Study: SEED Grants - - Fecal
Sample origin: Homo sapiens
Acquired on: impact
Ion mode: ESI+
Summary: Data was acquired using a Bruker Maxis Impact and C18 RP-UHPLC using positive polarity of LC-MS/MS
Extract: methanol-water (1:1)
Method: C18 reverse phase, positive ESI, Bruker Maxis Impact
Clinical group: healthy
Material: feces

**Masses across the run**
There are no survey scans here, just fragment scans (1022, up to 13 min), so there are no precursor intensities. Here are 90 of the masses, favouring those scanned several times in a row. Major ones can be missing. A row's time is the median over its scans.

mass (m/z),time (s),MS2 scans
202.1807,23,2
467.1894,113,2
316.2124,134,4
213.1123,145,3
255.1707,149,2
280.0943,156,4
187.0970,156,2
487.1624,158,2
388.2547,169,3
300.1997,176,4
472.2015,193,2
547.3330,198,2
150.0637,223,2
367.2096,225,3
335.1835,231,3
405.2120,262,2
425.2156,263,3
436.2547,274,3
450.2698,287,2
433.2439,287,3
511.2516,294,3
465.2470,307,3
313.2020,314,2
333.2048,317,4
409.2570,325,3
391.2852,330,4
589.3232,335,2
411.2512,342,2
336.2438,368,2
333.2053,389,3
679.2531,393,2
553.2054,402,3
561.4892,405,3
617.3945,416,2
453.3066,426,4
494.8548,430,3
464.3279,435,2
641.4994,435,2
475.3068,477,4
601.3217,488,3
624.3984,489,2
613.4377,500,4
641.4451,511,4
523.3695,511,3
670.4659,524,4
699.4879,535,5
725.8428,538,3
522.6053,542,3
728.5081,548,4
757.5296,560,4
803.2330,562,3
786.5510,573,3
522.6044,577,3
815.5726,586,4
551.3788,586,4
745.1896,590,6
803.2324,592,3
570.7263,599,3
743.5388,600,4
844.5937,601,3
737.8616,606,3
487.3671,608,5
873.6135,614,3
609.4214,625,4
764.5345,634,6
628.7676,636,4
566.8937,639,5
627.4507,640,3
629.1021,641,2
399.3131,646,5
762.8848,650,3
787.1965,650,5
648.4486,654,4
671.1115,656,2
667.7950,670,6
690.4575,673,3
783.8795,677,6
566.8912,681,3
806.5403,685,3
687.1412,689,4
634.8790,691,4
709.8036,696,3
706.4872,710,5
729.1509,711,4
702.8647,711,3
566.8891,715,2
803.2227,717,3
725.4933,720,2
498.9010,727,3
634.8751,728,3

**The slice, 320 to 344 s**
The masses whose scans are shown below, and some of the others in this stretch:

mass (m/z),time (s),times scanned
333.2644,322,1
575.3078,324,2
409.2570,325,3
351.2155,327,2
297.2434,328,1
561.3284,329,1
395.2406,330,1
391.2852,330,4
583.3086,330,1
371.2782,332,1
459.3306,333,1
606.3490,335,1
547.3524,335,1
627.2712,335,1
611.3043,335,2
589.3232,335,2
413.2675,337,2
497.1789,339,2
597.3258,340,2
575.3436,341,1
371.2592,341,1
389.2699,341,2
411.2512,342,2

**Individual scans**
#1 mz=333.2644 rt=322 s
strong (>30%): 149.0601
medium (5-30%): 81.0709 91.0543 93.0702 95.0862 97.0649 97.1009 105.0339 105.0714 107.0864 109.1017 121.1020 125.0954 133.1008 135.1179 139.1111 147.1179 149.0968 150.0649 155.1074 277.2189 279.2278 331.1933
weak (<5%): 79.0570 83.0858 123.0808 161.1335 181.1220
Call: Ion formula C18H37O5+; adduct and structure open. A better scan would help confirm this.

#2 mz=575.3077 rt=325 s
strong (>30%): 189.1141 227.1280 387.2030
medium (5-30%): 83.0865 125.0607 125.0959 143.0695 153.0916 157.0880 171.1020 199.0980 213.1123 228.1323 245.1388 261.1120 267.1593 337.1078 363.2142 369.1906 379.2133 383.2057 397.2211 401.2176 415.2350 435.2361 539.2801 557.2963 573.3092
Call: Tentative composition C28H47O12+.
Fragment ions: 557.2963 C28H45O11+ (loss of H2O); 415.2350 C21H35O8+; 401.2176 C20H33O8+; 387.2030 C19H31O8+; 383.2057 C20H31O7+; 379.2133 C21H31O6+; 369.1906 C19H29O7+; 267.1593 C15H23O4+; 261.1120 C15H17O4+; 245.1388 C12H21O5+; 227.1280 C12H19O4+; 213.1123 C11H17O4+; 199.0980 C10H15O4+; 171.1020 C9H15O3+; 153.0916 C9H13O2+; 125.0959 C8H13O+; 125.0607 C7H9O2+; 83.0865 C6H11+

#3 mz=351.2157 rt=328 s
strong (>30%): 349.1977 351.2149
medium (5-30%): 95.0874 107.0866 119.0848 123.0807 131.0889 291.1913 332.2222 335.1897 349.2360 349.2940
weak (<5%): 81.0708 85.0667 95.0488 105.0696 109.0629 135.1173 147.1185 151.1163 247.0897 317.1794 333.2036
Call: Low-mass fragments fit 135.1173 C10H15+, 107.0866 C8H11+, 105.0696 C8H9+, 81.0708 C6H9+. Formula: undetermined. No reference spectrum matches.

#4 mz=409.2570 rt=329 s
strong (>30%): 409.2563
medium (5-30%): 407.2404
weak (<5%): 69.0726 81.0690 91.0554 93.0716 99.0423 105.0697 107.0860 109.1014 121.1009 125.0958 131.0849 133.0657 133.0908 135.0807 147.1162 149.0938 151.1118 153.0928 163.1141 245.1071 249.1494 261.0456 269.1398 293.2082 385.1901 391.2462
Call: Neutral losses: H2O to 391.2462. Low-mass fragments fit 121.1009 C9H13+, 109.1014 C8H13+, 107.0860 C8H11+, 105.0697 C8H9+, 91.0554 C7H7+. Commonly read as 91.0554 (benzyl or tropylium), though other structures fit. Formula: undetermined. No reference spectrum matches.

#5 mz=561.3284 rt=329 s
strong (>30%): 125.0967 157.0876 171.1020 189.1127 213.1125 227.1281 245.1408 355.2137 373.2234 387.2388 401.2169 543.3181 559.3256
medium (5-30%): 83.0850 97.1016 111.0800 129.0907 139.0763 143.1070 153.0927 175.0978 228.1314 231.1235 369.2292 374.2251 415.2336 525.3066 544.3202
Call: Tentative composition C28H49O11+.
Fragment ions: 543.3181 C28H47O10+ (loss of H2O); 525.3066 C28H45O9+ (loss of 2 H2O); 415.2336 C21H35O8+; 401.2169 C20H33O8+; 387.2388 C20H35O7+; 373.2234 C19H33O7+; 369.2292 C20H33O6+; 355.2137 C19H31O6+; 231.1235 C11H19O5+; 227.1281 C12H19O4+; 213.1125 C11H17O4+; 189.1127 C9H17O4+; 175.0978 C8H15O4+; 171.1020 C9H15O3+; 143.1070 C8H15O2+; 139.0763 C8H11O2+; 129.0907 C7H13O2+; 125.0967 C8H13O+; 111.0800 C7H11O+; 97.1016 C7H13+; 83.0850 C6H11+

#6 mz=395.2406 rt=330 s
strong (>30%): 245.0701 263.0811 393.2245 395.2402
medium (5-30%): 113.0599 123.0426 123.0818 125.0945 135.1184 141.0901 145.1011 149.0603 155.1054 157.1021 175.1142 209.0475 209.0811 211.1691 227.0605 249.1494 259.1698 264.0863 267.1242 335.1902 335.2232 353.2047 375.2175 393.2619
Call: Low-mass fragments fit 157.1021 C12H13+, 145.1011 C11H13+. Formula: undetermined. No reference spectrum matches.

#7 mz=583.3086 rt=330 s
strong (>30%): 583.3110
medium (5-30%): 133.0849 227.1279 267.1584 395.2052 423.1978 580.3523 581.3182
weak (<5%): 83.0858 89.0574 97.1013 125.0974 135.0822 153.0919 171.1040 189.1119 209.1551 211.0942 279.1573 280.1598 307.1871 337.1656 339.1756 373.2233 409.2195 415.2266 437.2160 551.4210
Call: Ion formula C28H48NaO11+; adduct and structure open. Another ion of the same compound would help confirm this.

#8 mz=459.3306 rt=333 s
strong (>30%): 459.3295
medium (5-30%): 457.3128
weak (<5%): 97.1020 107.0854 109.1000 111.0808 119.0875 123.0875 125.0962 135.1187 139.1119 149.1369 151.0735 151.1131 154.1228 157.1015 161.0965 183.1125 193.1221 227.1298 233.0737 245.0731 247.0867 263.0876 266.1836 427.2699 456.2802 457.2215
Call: Low-mass fragments fit 157.1015 C12H13+, 151.1131 C10H15O+, 107.0854 C8H11+, 97.1020 C7H13+. Formula: undetermined. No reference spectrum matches.

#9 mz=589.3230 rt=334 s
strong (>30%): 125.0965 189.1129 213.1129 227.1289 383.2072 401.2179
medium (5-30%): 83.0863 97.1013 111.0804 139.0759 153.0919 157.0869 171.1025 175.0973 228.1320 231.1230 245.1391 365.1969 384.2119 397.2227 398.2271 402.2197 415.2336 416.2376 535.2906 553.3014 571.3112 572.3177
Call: Tentative composition C29H49O12+.
Fragment ions: 571.3112 C29H47O11+ (loss of H2O); 553.3014 C29H45O10+ (loss of 2 H2O); 535.2906 C29H43O9+ (loss of 3 H2O); 415.2336 C21H35O8+; 401.2179 C20H33O8+; 397.2227 C21H33O7+; 383.2072 C20H31O7+; 365.1969 C20H29O6+; 245.1391 C12H21O5+; 231.1230 C11H19O5+; 227.1289 C12H19O4+; 213.1129 C11H17O4+; 189.1129 C9H17O4+; 175.0973 C8H15O4+; 171.1025 C9H15O3+; 157.0869 C8H13O3+; 153.0919 C9H13O2+; 139.0759 C8H11O2+; 125.0965 C8H13O+; 111.0804 C7H11O+; 97.1013 C7H13+; 83.0863 C6H11+

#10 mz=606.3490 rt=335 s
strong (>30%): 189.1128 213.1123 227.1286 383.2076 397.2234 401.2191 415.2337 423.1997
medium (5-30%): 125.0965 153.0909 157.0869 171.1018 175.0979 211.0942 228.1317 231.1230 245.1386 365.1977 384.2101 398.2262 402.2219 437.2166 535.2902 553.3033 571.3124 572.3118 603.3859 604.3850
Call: Tentative composition C29H52NO12+.
Fragment ions: 572.3118 C28H46NO11+; 571.3124 C29H47O11+ (loss of H2O + NH3); 553.3033 C29H45O10+ (loss of 2 H2O + NH3); 535.2902 C29H43O9+; 415.2337 C21H35O8+; 401.2191 C20H33O8+; 397.2234 C21H33O7+; 383.2076 C20H31O7+; 245.1386 C12H21O5+; 231.1230 C11H19O5+; 227.1286 C12H19O4+; 213.1123 C11H17O4+; 189.1128 C9H17O4+; 175.0979 C8H15O4+; 171.1018 C9H15O3+; 157.0869 C8H13O3+; 153.0909 C9H13O2+; 125.0965 C8H13O+

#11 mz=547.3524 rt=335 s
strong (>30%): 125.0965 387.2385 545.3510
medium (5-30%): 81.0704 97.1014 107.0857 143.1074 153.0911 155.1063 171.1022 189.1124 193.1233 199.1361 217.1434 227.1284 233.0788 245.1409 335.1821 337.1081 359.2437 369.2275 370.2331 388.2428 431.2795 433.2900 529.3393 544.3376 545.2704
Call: Low-mass fragments fit 143.1074 C8H15O2+, 107.0857 C8H11+, 97.1014 C7H13+, 81.0704 C6H9+. Formula: undetermined. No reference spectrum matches.

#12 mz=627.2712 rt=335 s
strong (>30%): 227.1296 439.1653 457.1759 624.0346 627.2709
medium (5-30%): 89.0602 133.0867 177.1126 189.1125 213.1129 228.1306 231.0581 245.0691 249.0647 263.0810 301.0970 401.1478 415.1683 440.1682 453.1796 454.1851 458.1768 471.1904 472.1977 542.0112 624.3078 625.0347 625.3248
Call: Low-mass fragments fit 133.0867 C6H13O3+, 89.0602 C4H9O2+. Formula: undetermined. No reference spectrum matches.

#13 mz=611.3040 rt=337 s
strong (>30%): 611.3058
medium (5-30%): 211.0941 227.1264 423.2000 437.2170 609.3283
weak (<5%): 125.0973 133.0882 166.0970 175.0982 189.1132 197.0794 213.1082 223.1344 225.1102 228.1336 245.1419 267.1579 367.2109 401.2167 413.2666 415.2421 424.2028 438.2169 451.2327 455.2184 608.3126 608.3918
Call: Tentative composition C29H48NaO12+.
Fragment ions: 611.3058 precursor; 423.2000 C20H32NaO8+; 413.2666 C24H38NaO4+; 267.1579 C13H24NaO4+; 227.1264 C10H20NaO4+; 225.1102 C10H18NaO4+; 223.1344 C13H19O3+; 211.0941 C9H16NaO4+; 197.0794 C8H14NaO4+; 189.1132 C9H17O4+; 125.0973 C8H13O+

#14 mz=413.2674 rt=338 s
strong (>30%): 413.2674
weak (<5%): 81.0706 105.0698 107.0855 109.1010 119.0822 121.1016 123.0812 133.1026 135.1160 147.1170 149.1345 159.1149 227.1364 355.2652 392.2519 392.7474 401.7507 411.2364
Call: C24H38NaO4+; most likely C24H38O4 as [M+Na]+. No structure assigned.
Ranked candidates for C24H38O4 [M+Na]+: 0.23 12-Ketolithocholic acid, CC(CCC(=O)O)C1CCC2C3CCC4CC(O)CCC4(C)C3CC(=O)C12C; 0.15 Apocholic acid, CC(CCC(=O)O)C1CCC2=C3CCC4CC(O)CCC4(C)C3CC(O)C21C; 0.11 3beta,6beta-Dihydroxychol-4-en-24-oic Acid, CC(CCC(=O)O)C1CCC2C3CC(O)C4=CC(O)CCC4(C)C3CCC12C; 0.04 CC(CCC(=O)O)C1CCC2C3CC(=O)C4CC(O)CCC4(C)C3CCC12C; 0.03 3beta-Hydroxy-11-oxo-5beta-cholan-24-oic Acid, CC(CCC(=O)O)C1CCC2C3CCC4CC(O)CCC4(C)C3C(=O)CC12C; 0.44 not listed
Fragment ions: 413.2674 precursor; 355.2652 C24H35O2+; 147.1170 C11H15+; 133.1026 C10H13+; 123.0812 C8H11O+; 121.1016 C9H13+; 109.1010 C8H13+; 107.0855 C8H11+; 105.0698 C8H9+; 81.0706 C6H9+

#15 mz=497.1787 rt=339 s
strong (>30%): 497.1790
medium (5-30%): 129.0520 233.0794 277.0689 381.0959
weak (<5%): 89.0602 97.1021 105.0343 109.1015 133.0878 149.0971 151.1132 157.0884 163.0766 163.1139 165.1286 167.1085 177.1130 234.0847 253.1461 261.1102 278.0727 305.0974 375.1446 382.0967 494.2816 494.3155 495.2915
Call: C25H30NaO9+; most likely C25H30O9 as [M+Na]+. No structure assigned.
Fragment ions: 497.1790 precursor; 381.0959 C19H18NaO7+; 277.0689 C12H14NaO6+; 261.1102 C13H18NaO4+; 233.0794 C11H14NaO4+; 165.1286 C11H17O+; 163.0766 C10H11O2+; 129.0520 C4H10NaO3+; 89.0602 C4H9O2+

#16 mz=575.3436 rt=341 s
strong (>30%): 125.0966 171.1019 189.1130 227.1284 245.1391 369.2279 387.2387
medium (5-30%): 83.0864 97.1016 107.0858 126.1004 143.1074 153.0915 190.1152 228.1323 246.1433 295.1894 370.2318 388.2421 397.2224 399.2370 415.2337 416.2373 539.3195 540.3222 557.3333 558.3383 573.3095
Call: Tentative composition C29H51O11+.
Fragment ions: 557.3333 C29H49O10+ (loss of H2O); 415.2337 C21H35O8+; 399.2370 C21H35O7+; 397.2224 C21H33O7+; 387.2387 C20H35O7+; 369.2279 C20H33O6+; 245.1391 C12H21O5+; 227.1284 C12H19O4+; 189.1130 C9H17O4+; 171.1019 C9H15O3+; 153.0915 C9H13O2+; 143.1074 C8H15O2+; 125.0966 C8H13O+; 107.0858 C8H11+; 97.1016 C7H13+; 83.0864 C6H11+

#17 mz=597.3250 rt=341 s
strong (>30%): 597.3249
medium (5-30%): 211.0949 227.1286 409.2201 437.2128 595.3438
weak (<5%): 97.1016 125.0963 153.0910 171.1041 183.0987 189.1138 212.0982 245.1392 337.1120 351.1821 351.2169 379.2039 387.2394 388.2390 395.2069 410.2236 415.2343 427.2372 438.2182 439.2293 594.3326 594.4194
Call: Ion formula C29H50NaO11+; adduct and structure open.

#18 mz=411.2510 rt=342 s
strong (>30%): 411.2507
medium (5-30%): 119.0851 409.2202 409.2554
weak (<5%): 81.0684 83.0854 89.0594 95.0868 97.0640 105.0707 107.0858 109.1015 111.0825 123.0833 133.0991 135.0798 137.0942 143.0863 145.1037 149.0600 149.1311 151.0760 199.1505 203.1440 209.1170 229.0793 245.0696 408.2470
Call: Tentative composition C24H36NaO4+.
Fragment ions: 411.2507 precursor; 209.1170 C12H17O3+; 203.1440 C14H19O+; 151.0760 C9H11O2+; 149.0600 C9H9O2+; 143.0863 C11H11+; 137.0942 C7H14NaO+; 119.0851 C9H11+; 109.1015 C8H13+; 107.0858 C8H11+; 105.0707 C8H9+; 95.0868 C7H11+; 83.0854 C6H11+

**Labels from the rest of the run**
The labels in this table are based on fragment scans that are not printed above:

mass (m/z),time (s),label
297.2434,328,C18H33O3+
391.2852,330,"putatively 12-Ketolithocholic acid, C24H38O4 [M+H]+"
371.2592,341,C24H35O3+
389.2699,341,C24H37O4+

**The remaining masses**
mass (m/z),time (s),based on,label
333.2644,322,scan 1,probably C18H37O5+
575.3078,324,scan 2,tentatively C28H47O12+
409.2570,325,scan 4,unlabelled
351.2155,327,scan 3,unlabelled
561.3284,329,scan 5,tentatively C28H49O11+
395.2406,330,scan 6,unlabelled
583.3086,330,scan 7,probably C28H48NaO11+
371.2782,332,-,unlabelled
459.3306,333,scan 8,unlabelled
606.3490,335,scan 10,tentatively C29H52NO12+
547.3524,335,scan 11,unlabelled
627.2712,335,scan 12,unlabelled
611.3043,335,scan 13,tentatively C29H48NaO12+
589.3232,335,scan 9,tentatively C29H49O12+
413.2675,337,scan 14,probably C24H38O4 [M+Na]+
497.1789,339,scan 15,probably C25H30O9 [M+Na]+
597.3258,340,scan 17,probably C29H50NaO11+
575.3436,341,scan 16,tentatively C29H51O11+
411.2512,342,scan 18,tentatively C24H36NaO4+